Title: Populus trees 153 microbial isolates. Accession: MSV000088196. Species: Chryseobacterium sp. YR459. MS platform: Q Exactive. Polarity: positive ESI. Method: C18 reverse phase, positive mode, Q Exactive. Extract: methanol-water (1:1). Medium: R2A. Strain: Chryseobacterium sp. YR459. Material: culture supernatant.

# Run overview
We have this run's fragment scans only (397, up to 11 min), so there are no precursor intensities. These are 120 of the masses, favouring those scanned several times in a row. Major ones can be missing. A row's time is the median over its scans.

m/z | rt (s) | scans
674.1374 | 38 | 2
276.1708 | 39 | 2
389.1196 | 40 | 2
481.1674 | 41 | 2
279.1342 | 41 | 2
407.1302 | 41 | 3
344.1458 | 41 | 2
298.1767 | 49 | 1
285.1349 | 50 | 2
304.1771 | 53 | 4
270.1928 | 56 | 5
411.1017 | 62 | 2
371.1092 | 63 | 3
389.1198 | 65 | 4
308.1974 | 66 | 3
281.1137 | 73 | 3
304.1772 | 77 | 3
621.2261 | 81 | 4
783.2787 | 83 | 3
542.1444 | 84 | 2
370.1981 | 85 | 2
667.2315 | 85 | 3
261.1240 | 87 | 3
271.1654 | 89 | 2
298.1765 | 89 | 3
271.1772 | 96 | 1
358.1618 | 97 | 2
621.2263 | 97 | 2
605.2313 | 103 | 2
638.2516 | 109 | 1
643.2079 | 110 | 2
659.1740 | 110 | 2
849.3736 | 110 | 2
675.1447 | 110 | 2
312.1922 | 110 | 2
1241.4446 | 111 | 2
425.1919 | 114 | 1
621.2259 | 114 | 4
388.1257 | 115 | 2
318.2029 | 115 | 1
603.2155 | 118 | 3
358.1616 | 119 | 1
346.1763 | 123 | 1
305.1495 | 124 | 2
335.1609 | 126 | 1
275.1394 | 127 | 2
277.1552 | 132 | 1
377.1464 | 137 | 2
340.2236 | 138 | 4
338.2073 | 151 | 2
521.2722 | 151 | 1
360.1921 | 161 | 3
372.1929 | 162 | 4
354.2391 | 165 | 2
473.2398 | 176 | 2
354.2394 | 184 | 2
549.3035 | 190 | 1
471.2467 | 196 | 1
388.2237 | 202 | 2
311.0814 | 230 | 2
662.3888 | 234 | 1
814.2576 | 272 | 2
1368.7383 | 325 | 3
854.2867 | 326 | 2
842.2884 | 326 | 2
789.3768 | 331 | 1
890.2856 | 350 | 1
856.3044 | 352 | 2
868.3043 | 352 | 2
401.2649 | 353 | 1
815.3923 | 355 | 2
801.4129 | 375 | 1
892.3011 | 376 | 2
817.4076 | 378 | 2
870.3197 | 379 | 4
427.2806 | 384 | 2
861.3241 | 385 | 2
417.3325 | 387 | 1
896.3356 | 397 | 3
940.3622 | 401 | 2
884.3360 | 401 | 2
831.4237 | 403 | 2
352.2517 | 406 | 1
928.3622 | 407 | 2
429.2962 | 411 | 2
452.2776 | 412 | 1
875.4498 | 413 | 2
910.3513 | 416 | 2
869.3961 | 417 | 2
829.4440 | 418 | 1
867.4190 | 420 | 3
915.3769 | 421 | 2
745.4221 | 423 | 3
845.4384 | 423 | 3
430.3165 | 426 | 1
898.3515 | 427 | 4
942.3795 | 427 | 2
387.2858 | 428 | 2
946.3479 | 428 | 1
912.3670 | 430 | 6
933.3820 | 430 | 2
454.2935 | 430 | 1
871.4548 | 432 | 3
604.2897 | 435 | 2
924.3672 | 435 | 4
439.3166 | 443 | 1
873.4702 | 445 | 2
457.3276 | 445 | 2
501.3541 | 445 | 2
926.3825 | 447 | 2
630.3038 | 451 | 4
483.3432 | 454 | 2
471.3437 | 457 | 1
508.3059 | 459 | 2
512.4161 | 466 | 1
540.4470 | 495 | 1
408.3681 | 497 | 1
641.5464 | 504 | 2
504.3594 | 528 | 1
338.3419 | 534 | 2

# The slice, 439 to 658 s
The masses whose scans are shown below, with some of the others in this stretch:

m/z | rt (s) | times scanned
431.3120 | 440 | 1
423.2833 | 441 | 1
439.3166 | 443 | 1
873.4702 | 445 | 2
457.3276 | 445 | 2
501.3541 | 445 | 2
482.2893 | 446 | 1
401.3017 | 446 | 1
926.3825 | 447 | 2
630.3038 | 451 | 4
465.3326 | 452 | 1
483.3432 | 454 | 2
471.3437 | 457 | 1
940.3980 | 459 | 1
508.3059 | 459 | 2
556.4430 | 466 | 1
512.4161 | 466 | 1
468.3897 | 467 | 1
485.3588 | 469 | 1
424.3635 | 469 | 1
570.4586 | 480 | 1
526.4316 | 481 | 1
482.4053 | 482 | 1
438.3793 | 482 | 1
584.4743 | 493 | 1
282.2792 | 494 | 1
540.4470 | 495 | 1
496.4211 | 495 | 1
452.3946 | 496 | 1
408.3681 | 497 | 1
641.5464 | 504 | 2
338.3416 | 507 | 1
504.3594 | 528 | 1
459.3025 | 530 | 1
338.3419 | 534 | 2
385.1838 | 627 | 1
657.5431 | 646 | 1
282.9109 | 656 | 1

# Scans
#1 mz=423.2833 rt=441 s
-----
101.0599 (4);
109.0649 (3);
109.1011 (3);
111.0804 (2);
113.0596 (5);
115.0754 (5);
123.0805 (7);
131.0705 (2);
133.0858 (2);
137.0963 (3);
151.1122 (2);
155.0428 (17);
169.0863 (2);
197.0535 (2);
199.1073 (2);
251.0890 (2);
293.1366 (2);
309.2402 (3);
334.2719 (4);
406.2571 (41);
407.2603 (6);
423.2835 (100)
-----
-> Likely formula C21H40N2O5 ([M+Na]+, ion C21H40N2NaO5+). Estimated probability 0.98.
Ranked candidates for C21H40N2O5 [M+Na]+: CCCCCCCCCCCCCCC(O)CC(=O)NC(CC(N)=O)C(=O)O (in silico) (0.08); other (0.92)
Fragment ions: 101.0599 = C5H9O2+; 109.0649 = C7H9O+; 109.1011 = C8H13+; 111.0804 = C7H11O+; 113.0596 = C6H9O2+; 115.0754 = C6H11O2+; 123.0805 = C8H11O+; 137.0963 = C9H13O+; 151.1122 = C10H15O+; 155.0428 = C4H8N2NaO3+; 169.0863 = C9H13O3+; 197.0535 = C6H10N2NaO4+; 199.1073 = C9H15N2O3+; 251.0890 = C11H16NaO5+ (C10H24N2 lost); 309.2402 = C17H34NaO3+ (C4H6N2O2 lost); 334.2719 = C19H37NNaO2+ (C2H3NO3 lost); 406.2571 = C21H37NNaO5+ (NH3 lost); 423.2835 = C21H40N2NaO5+ precursor

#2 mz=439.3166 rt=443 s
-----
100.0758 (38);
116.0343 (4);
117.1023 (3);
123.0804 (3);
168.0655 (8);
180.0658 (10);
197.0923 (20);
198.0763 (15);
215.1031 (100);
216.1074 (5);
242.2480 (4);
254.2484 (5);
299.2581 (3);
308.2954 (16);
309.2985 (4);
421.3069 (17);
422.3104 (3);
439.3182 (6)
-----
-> Ion formula probably C24H43N2O5+. Estimated probability 0.53.
Fragment ions: 100.0758 = C5H10NO+; 168.0655 = C8H10NO3+; 180.0658 = C9H10NO3+; 197.0923 = C9H13N2O3+; 198.0763 = C9H12NO4+; 215.1031 = C9H15N2O4+; 242.2480 = C15H32NO+ (C9H11NO4 lost); 254.2484 = C16H32NO+ (C8H11NO4 lost); 308.2954 = C20H38NO+ (C4H5NO4 lost); 421.3069 = C24H41N2O4+ (H2O lost); 439.3182 = C24H43N2O5+ precursor

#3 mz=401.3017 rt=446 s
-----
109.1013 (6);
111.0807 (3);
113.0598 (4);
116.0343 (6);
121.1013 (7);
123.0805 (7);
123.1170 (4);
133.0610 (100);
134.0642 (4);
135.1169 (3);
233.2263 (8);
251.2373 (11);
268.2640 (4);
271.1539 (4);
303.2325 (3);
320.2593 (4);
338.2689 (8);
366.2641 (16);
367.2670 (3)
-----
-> Elutes with scan 1, and together they fit one molecule, C21H40N2O5, as [M+Na]+ there and [M+H]+ here. The ion is then C21H41N2O5+.
Fragment ions: 109.1013 = C8H13+; 116.0343 = C4H6NO3+; 121.1013 = C9H13+; 123.0805 = C8H11O+; 133.0610 = C4H9N2O3+; 233.2263 = C17H29+ (C4H12N2O5 lost); 251.2373 = C17H31O+ (C4H10N2O4 lost); 268.2640 = C17H34NO+ (C4H7NO4 lost); 338.2689 = C20H36NO3+ (CH5NO2 lost); 366.2641 = C21H36NO4+ (H2O + NH3 lost)

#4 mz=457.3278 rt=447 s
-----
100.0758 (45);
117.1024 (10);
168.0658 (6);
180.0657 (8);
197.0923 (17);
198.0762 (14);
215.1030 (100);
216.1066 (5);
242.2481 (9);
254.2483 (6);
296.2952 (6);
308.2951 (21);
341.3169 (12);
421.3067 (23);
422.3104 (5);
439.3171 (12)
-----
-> Likely formula C24H44N2O6 ([M+H]+, ion C24H45N2O6+). Estimated probability 0.82.
Fragment ions: 100.0758 = C5H10NO+; 117.1024 = C5H13N2O+; 168.0658 = C8H10NO3+; 180.0657 = C9H10NO3+; 197.0923 = C9H13N2O3+; 198.0762 = C9H12NO4+; 215.1030 = C9H15N2O4+; 242.2481 = C15H32NO+; 254.2483 = C16H32NO+; 296.2952 = C19H38NO+ (C5H7NO5 lost); 308.2951 = C20H38NO+ (C4H7NO5 lost); 341.3169 = C20H41N2O2+ (C4H4O4 lost); 421.3067 = C24H41N2O4+ (2 H2O lost); 439.3171 = C24H43N2O5+ (H2O lost)

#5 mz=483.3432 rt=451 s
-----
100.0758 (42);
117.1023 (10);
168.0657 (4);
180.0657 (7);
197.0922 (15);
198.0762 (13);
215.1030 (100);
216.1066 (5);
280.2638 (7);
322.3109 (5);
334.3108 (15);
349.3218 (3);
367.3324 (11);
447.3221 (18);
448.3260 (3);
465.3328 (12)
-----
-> Ion formula C26H47N2O6+; adduct and structure open. Estimated probability 0.96.
Fragment ions: 100.0758 = C5H10NO+; 117.1023 = C5H13N2O+; 180.0657 = C9H10NO3+; 197.0922 = C9H13N2O3+; 198.0762 = C9H12NO4+; 215.1030 = C9H15N2O4+; 280.2638 = C18H34NO+; 322.3109 = C21H40NO+ (C5H7NO5 lost); 334.3108 = C22H40NO+ (C4H7NO5 lost); 367.3324 = C22H43N2O2+ (C4H4O4 lost); 447.3221 = C26H43N2O4+ (2 H2O lost); 465.3328 = C26H45N2O5+ (H2O lost)

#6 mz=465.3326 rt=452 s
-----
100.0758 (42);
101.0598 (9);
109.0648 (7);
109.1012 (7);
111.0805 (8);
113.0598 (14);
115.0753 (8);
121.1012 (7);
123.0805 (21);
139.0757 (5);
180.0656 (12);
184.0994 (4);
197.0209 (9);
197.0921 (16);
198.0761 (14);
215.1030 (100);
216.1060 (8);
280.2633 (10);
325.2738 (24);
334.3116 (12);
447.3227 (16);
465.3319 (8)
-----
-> Ion formula probably C26H45N2O5+. Estimated probability 0.79.
Fragment ions: 100.0758 = C5H10NO+; 101.0598 = C5H9O2+; 109.0648 = C7H9O+; 109.1012 = C8H13+; 111.0805 = C7H11O+; 113.0598 = C6H9O2+; 115.0753 = C6H11O2+; 121.1012 = C9H13+; 123.0805 = C8H11O+; 139.0757 = C8H11O2+; 180.0656 = C9H10NO3+; 197.0921 = C9H13N2O3+; 198.0761 = C9H12NO4+; 215.1030 = C9H15N2O4+; 280.2633 = C18H34NO+ (C8H11NO4 lost); 325.2738 = C20H37O3+ (C6H8N2O2 lost); 334.3116 = C22H40NO+ (C4H5NO4 lost); 447.3227 = C26H43N2O4+ (H2O lost); 465.3319 = C26H45N2O5+ precursor

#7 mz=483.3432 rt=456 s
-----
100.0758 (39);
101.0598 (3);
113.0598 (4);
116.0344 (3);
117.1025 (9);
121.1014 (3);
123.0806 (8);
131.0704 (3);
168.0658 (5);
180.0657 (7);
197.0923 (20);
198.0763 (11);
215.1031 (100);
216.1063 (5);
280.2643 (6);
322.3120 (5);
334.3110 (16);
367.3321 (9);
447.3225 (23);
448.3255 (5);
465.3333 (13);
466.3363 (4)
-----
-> Ion formula C26H47N2O6+; adduct and structure open. Estimated probability 0.96.
Fragment ions: 100.0758 = C5H10NO+; 117.1025 = C5H13N2O+; 123.0806 = C8H11O+; 168.0658 = C8H10NO3+; 180.0657 = C9H10NO3+; 197.0923 = C9H13N2O3+; 198.0763 = C9H12NO4+; 215.1031 = C9H15N2O4+; 280.2643 = C18H34NO+; 322.3120 = C21H40NO+ (C5H7NO5 lost); 334.3110 = C22H40NO+ (C4H7NO5 lost); 367.3321 = C22H43N2O2+ (C4H4O4 lost); 447.3225 = C26H43N2O4+ (2 H2O lost); 465.3333 = C26H45N2O5+ (H2O lost)

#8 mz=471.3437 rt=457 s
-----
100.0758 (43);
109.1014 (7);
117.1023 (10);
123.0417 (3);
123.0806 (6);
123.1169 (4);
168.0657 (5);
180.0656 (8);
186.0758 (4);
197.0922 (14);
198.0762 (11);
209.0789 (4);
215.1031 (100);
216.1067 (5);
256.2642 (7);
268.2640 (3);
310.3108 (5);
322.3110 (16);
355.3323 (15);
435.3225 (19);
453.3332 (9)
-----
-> Likely formula C25H46N2O6 ([M+H]+, ion C25H47N2O6+). Estimated probability 0.93.
Fragment ions: 100.0758 = C5H10NO+; 109.1014 = C8H13+; 117.1023 = C5H13N2O+; 123.0806 = C8H11O+; 168.0657 = C8H10NO3+; 180.0656 = C9H10NO3+; 186.0758 = C8H12NO4+; 197.0922 = C9H13N2O3+; 198.0762 = C9H12NO4+; 215.1031 = C9H15N2O4+; 256.2642 = C16H34NO+; 310.3108 = C20H40NO+ (C5H7NO5 lost); 322.3110 = C21H40NO+ (C4H7NO5 lost); 355.3323 = C21H43N2O2+ (C4H4O4 lost); 435.3225 = C25H43N2O4+ (2 H2O lost); 453.3332 = C25H45N2O5+ (H2O lost)

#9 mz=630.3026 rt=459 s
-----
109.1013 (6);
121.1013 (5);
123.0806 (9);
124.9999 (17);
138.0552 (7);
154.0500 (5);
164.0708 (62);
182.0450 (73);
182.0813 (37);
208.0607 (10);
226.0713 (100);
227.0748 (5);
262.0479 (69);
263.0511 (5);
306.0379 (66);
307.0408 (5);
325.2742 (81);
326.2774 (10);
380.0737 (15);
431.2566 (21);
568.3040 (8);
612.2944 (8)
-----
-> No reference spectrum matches. Formula candidates: C30H49NO11P+ 0.60; C32H44N3O10+ 0.36. If C30H49NO11P+: assigned product ions: 612.2944 C30H47NO10P+, 568.3040 C29H47NO8P+, 431.2566 C22H40O6P+, 380.0737 C13H19NO10P+, 325.2742 C20H37O3+, 306.0379 C10H13NO8P+, 262.0479 C9H13NO6P+, 226.0713 C10H12NO5+, 208.0607 C10H10NO4+, 182.0813 C9H12NO3+, 182.0450 C8H8NO4+, 164.0708 C9H10NO2+, 154.0500 C7H8NO3+, 138.0552 C7H8NO2+, 124.9999 C2H6O4P+, 123.0806 C8H11O+, 121.1013 C9H13+, 109.1013 C8H13+.

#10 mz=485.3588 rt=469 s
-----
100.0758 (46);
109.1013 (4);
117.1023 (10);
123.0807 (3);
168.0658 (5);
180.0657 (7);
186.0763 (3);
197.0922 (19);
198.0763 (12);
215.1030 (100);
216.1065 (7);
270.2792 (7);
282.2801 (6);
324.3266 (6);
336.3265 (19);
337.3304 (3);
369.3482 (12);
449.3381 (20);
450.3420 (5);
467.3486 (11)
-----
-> Likely formula C26H48N2O6 ([M+H]+, ion C26H49N2O6+). Estimated probability 0.84.
Fragment ions: 100.0758 = C5H10NO+; 117.1023 = C5H13N2O+; 168.0658 = C8H10NO3+; 180.0657 = C9H10NO3+; 197.0922 = C9H13N2O3+; 198.0763 = C9H12NO4+; 215.1030 = C9H15N2O4+; 270.2792 = C17H36NO+; 282.2801 = C18H36NO+; 324.3266 = C21H42NO+ (C5H7NO5 lost); 336.3265 = C22H42NO+ (C4H7NO5 lost); 369.3482 = C22H45N2O2+ (C4H4O4 lost); 449.3381 = C26H45N2O4+ (2 H2O lost); 467.3486 = C26H47N2O5+ (H2O lost)

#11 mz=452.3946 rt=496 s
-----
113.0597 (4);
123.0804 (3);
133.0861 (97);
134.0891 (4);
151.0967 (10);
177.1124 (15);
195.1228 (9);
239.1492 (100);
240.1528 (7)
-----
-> Likely formula C24H50O6 ([M+NH4]+, ion C24H54NO6+). Estimated probability 0.75. Likely class: Organooxygen compounds.
Fragment ions: 151.0967 = C6H15O4+; 195.1228 = C8H19O5+; 239.1492 = C10H23O6+

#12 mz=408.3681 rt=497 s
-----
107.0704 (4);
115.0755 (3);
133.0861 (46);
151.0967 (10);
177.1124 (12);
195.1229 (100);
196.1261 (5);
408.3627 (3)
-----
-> [M+NH4]+ of C22H46O5; a weak lead is 2-[2-[2-(2-tetradecoxyethoxy)ethoxy]ethoxy]ethanol, CCCCCCCCCCCCCCOCCOCCOCCOCCO or something close to it. Estimated probability 0.69. Likely class: Organooxygen compounds.
Fragment ions: 107.0704 = C4H11O3+; 151.0967 = C6H15O4+; 195.1229 = C8H19O5+

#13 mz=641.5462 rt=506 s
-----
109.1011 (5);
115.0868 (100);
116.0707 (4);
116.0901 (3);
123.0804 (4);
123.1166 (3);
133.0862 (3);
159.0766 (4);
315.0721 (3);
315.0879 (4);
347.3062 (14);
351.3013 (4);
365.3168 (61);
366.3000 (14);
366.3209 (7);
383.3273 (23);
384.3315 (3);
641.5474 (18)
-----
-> Likely formula C37H72N2O6 ([M+H]+, ion C37H73N2O6+). A better scan would help confirm this. Estimated probability 0.85.
Fragment ions: 109.1011 = C8H13+; 115.0868 = C5H11N2O+; 116.0707 = C5H10NO2+; 159.0766 = C6H11N2O3+; 347.3062 = C22H39N2O+; 365.3168 = C22H41N2O2+; 366.3000 = C22H40NO3+; 383.3273 = C22H43N2O3+; 641.5474 = C37H73N2O6+ precursor

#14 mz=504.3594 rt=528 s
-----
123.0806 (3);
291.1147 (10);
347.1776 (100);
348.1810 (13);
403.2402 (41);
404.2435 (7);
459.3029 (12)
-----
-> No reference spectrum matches. Formula candidates: C30H51NO3P+ 0.10. Neutral losses: C2H7N to 459.3029.

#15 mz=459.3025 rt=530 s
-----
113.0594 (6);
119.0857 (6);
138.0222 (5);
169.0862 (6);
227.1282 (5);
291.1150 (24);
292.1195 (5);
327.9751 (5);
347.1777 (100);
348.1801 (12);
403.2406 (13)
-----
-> Ion formula probably C28H44O3P+. Estimated probability 0.78.
Ranked candidates for C28H43O3P [M+H]+: bis(2,4-ditert-butylphenyl) hydrogen phosphite, CC(C)(C)c1ccc(OP(O)Oc2ccc(C(C)(C)C)cc2C(C)(C)C)c(C(C)(C)C)c1 (0.45); other (0.55)
Fragment ions: 119.0857 = C9H11+; 291.1150 = C16H20O3P+ (C12H24 lost); 347.1777 = C20H28O3P+ (C8H16 lost); 403.2406 = C24H36O3P+ (C4H8 lost)

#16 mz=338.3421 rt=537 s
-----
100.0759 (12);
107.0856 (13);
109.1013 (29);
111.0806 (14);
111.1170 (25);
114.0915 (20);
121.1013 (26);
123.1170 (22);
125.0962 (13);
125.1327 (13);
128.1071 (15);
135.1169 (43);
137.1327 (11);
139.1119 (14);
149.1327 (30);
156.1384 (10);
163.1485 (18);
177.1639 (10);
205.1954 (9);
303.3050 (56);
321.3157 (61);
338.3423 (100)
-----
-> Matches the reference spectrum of FA 22:1 amide: C22H43NO, ion [M+H]+. Double-bond position and branching are not determined.
Fragment ions: 109.1013 = C8H13+; 111.1170 = C8H15+; 114.0915 = C6H12NO+; 121.1013 = C9H13+; 123.1170 = C9H15+; 125.1327 = C9H17+; 128.1071 = C7H14NO+; 135.1169 = C10H15+; 137.1327 = C10H17+; 139.1119 = C9H15O+ (C13H29N lost); 149.1327 = C11H17+; 156.1384 = C9H18NO+ (C13H26 lost); 163.1485 = C12H19+; 177.1639 = C13H21+; 303.3050 = C22H39+ (H2O + NH3 lost); 321.3157 = C22H41O+ (NH3 lost); 338.3423 = C22H44NO+ precursor

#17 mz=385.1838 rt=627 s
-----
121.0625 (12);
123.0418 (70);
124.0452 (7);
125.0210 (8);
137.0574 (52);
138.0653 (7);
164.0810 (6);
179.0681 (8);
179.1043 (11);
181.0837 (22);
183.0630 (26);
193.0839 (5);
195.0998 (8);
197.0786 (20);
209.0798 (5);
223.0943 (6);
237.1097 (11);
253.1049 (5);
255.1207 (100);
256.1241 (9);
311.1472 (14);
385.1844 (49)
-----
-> Ion formula probably C17H30NaO8+. Estimated probability 0.60.
Fragment ions: 121.0625 = C6H10NaO+; 123.0418 = C5H8NaO2+; 125.0210 = C4H6NaO3+; 137.0574 = C6H10NaO2+; 179.0681 = C8H12NaO3+; 179.1043 = C9H16NaO2+; 181.0837 = C8H14NaO3+; 183.0630 = C7H12NaO4+; 193.0839 = C9H14NaO3+ (C8H16O5 lost); 195.0998 = C9H16NaO3+ (C8H14O5 lost); 197.0786 = C8H14NaO4+ (C9H16O4 lost); 223.0943 = C10H16NaO4+ (C7H14O4 lost); 237.1097 = C11H18NaO4+ (C6H12O4 lost); 253.1049 = C11H18NaO5+ (C6H12O3 lost); 255.1207 = C11H20NaO5+ (C6H10O3 lost); 311.1472 = C14H24NaO6+ (C3H6O2 lost); 385.1844 = C17H30NaO8+ precursor

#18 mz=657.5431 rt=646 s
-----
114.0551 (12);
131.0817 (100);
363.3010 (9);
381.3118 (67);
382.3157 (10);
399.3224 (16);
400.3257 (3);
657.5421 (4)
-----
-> Likely formula C37H72N2O7 ([M+H]+, ion C37H73N2O7+). Estimated probability 0.72.
Fragment ions: 114.0551 = C5H8NO2+; 131.0817 = C5H11N2O2+; 381.3118 = C22H41N2O3+; 399.3224 = C22H43N2O4+; 657.5421 = C37H73N2O7+ precursor

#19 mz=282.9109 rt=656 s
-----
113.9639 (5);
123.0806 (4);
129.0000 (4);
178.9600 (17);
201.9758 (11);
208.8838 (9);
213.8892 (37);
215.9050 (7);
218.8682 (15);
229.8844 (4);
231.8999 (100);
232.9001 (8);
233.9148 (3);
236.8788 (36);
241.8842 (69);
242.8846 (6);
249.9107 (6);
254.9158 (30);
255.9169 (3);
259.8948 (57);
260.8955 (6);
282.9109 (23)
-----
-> Likely inorganic or metal-containing ion. Estimated probability 0.80.

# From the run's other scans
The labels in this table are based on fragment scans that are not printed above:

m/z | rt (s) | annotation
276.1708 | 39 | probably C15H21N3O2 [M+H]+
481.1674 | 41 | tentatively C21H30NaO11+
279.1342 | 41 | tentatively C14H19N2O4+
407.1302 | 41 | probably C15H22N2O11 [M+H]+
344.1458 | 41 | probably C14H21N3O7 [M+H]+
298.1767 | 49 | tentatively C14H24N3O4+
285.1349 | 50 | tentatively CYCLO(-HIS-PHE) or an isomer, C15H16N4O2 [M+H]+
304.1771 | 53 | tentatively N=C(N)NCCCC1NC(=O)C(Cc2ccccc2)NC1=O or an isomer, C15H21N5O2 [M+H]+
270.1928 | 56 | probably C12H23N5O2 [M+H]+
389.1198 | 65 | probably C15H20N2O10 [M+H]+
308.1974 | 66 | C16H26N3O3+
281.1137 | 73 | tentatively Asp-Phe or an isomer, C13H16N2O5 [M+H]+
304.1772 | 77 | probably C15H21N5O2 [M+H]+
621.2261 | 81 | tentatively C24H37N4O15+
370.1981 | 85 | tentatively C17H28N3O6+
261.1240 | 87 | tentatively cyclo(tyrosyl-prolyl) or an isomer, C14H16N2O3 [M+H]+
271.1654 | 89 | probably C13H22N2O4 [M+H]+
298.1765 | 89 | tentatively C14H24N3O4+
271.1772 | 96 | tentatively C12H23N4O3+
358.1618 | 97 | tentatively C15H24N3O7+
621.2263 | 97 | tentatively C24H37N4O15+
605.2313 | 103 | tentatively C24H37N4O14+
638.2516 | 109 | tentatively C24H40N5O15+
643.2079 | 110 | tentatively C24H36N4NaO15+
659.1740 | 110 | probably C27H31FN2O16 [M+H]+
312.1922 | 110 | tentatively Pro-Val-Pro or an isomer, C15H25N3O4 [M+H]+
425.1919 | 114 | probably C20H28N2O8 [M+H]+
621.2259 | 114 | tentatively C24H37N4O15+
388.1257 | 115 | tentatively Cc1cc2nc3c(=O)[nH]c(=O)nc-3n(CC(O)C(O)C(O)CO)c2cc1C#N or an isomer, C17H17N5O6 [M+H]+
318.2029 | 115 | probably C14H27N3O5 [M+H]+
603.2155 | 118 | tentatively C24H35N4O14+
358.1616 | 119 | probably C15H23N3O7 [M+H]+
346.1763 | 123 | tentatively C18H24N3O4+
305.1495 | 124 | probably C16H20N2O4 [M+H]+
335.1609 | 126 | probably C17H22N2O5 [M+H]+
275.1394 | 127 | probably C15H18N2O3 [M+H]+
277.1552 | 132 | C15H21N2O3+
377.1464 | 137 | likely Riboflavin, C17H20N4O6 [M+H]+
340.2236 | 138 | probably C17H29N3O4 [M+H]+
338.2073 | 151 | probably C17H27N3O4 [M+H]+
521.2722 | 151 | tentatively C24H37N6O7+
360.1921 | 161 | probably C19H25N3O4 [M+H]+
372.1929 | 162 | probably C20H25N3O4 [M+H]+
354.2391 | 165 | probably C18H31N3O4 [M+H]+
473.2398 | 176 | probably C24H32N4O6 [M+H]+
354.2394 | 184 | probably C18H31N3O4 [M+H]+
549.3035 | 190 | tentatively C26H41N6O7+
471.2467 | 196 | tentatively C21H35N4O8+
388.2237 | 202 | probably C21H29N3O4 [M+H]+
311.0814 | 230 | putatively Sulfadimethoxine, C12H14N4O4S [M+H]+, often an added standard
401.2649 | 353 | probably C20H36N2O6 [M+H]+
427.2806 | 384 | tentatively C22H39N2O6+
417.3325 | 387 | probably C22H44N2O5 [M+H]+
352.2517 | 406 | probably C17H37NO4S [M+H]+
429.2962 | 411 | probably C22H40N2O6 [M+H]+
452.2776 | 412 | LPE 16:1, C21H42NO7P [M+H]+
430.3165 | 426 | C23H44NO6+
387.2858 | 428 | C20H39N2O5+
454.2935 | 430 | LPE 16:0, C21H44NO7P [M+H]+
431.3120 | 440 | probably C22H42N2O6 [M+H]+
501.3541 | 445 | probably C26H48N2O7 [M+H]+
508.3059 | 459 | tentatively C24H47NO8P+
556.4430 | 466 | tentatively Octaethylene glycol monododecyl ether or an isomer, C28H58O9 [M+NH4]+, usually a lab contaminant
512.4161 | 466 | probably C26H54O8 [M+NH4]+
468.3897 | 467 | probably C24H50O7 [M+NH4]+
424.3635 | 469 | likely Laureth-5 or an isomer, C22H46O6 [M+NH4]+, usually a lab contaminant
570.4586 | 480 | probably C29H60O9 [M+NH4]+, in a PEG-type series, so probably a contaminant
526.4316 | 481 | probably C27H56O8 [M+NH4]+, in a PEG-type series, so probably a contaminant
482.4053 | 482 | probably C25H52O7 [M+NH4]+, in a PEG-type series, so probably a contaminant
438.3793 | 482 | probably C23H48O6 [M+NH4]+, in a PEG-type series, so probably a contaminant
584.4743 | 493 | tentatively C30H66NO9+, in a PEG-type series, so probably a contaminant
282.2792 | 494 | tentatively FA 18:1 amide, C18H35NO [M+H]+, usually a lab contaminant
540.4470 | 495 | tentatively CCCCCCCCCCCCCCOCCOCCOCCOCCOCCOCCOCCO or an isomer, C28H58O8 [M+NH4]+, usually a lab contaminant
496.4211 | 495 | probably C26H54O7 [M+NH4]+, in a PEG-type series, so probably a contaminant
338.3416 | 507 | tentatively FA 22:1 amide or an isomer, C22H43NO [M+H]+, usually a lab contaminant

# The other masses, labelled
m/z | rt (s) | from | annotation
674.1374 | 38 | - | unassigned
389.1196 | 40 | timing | probably [M+H-H2O]+ of the molecule that gives 407.1302 (C15H22N2O11)
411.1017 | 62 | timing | probably [M+Na]+ of the molecule that gives 389.1198 (C15H20N2O10)
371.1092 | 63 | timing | probably [M+H-H2O]+ of the molecule that gives 389.1198 (C15H20N2O10)
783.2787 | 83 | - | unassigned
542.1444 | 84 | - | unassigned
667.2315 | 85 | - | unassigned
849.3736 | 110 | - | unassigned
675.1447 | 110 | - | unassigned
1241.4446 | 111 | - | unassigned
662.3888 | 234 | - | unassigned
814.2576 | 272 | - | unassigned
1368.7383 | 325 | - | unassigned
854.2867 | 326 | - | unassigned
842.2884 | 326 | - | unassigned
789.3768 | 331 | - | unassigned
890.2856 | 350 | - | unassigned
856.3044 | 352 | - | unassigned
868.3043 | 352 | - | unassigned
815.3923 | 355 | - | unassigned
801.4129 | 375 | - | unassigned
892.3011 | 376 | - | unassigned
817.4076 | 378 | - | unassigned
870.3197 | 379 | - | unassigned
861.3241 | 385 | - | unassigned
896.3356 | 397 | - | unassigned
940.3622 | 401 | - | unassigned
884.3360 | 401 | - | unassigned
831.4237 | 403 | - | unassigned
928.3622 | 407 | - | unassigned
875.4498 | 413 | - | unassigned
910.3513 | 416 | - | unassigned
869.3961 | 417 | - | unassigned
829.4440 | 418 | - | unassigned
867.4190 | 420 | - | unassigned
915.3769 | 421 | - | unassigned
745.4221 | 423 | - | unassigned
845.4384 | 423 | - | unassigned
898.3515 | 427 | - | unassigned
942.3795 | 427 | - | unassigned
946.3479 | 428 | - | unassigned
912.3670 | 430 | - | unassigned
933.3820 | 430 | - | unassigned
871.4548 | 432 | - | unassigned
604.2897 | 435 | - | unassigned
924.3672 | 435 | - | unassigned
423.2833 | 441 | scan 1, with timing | probably [M+Na]+ of the molecule that gives 401.3017 (C21H40N2O5)
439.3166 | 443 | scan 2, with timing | probably [M+H-H2O]+ of the molecule that gives 457.3276 (C24H44N2O6)
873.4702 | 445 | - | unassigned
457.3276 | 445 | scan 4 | probably C24H44N2O6 [M+H]+
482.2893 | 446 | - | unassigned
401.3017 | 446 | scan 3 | probably C21H40N2O5 [M+H]+
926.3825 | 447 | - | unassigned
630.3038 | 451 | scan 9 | unassigned
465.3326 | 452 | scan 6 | tentatively C26H45N2O5+
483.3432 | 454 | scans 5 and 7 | C26H47N2O6+
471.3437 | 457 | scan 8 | probably C25H46N2O6 [M+H]+
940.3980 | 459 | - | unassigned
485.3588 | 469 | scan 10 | probably C26H48N2O6 [M+H]+
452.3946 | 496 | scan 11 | probably C24H50O6 [M+NH4]+, in a PEG-type series, so probably a contaminant
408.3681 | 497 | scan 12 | tentatively 2-[2-[2-(2-tetradecoxyethoxy)ethoxy]ethoxy]ethanol or an isomer, C22H46O5 [M+NH4]+, usually a lab contaminant
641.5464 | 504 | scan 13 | probably C37H72N2O6 [M+H]+
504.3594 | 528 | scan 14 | unassigned
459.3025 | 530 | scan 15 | tentatively C28H44O3P+
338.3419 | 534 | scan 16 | putatively FA 22:1 amide, C22H43NO [M+H]+, usually a lab contaminant
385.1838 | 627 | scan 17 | tentatively C17H30NaO8+
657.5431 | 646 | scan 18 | probably C37H72N2O7 [M+H]+
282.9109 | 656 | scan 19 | probably an inorganic or metal-containing ion

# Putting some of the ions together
- At 41 s, 2 masses probably come from one molecule, C15H22N2O11: 407.1302 [M+H]+ and 389.1196 [M+H-H2O]+.
- At 65 s, 3 masses probably come from one molecule, C15H20N2O10: 389.1198 [M+H]+, 411.1017 [M+Na]+ and 371.1092 [M+H-H2O]+.
- At 445 s, 2 masses probably come from one molecule, C24H44N2O6: 457.3276 [M+H]+ and 439.3166 [M+H-H2O]+.
- At 446 s, 2 masses probably come from one molecule, C21H40N2O5: 401.3017 [M+H]+ and 423.2833 [M+Na]+.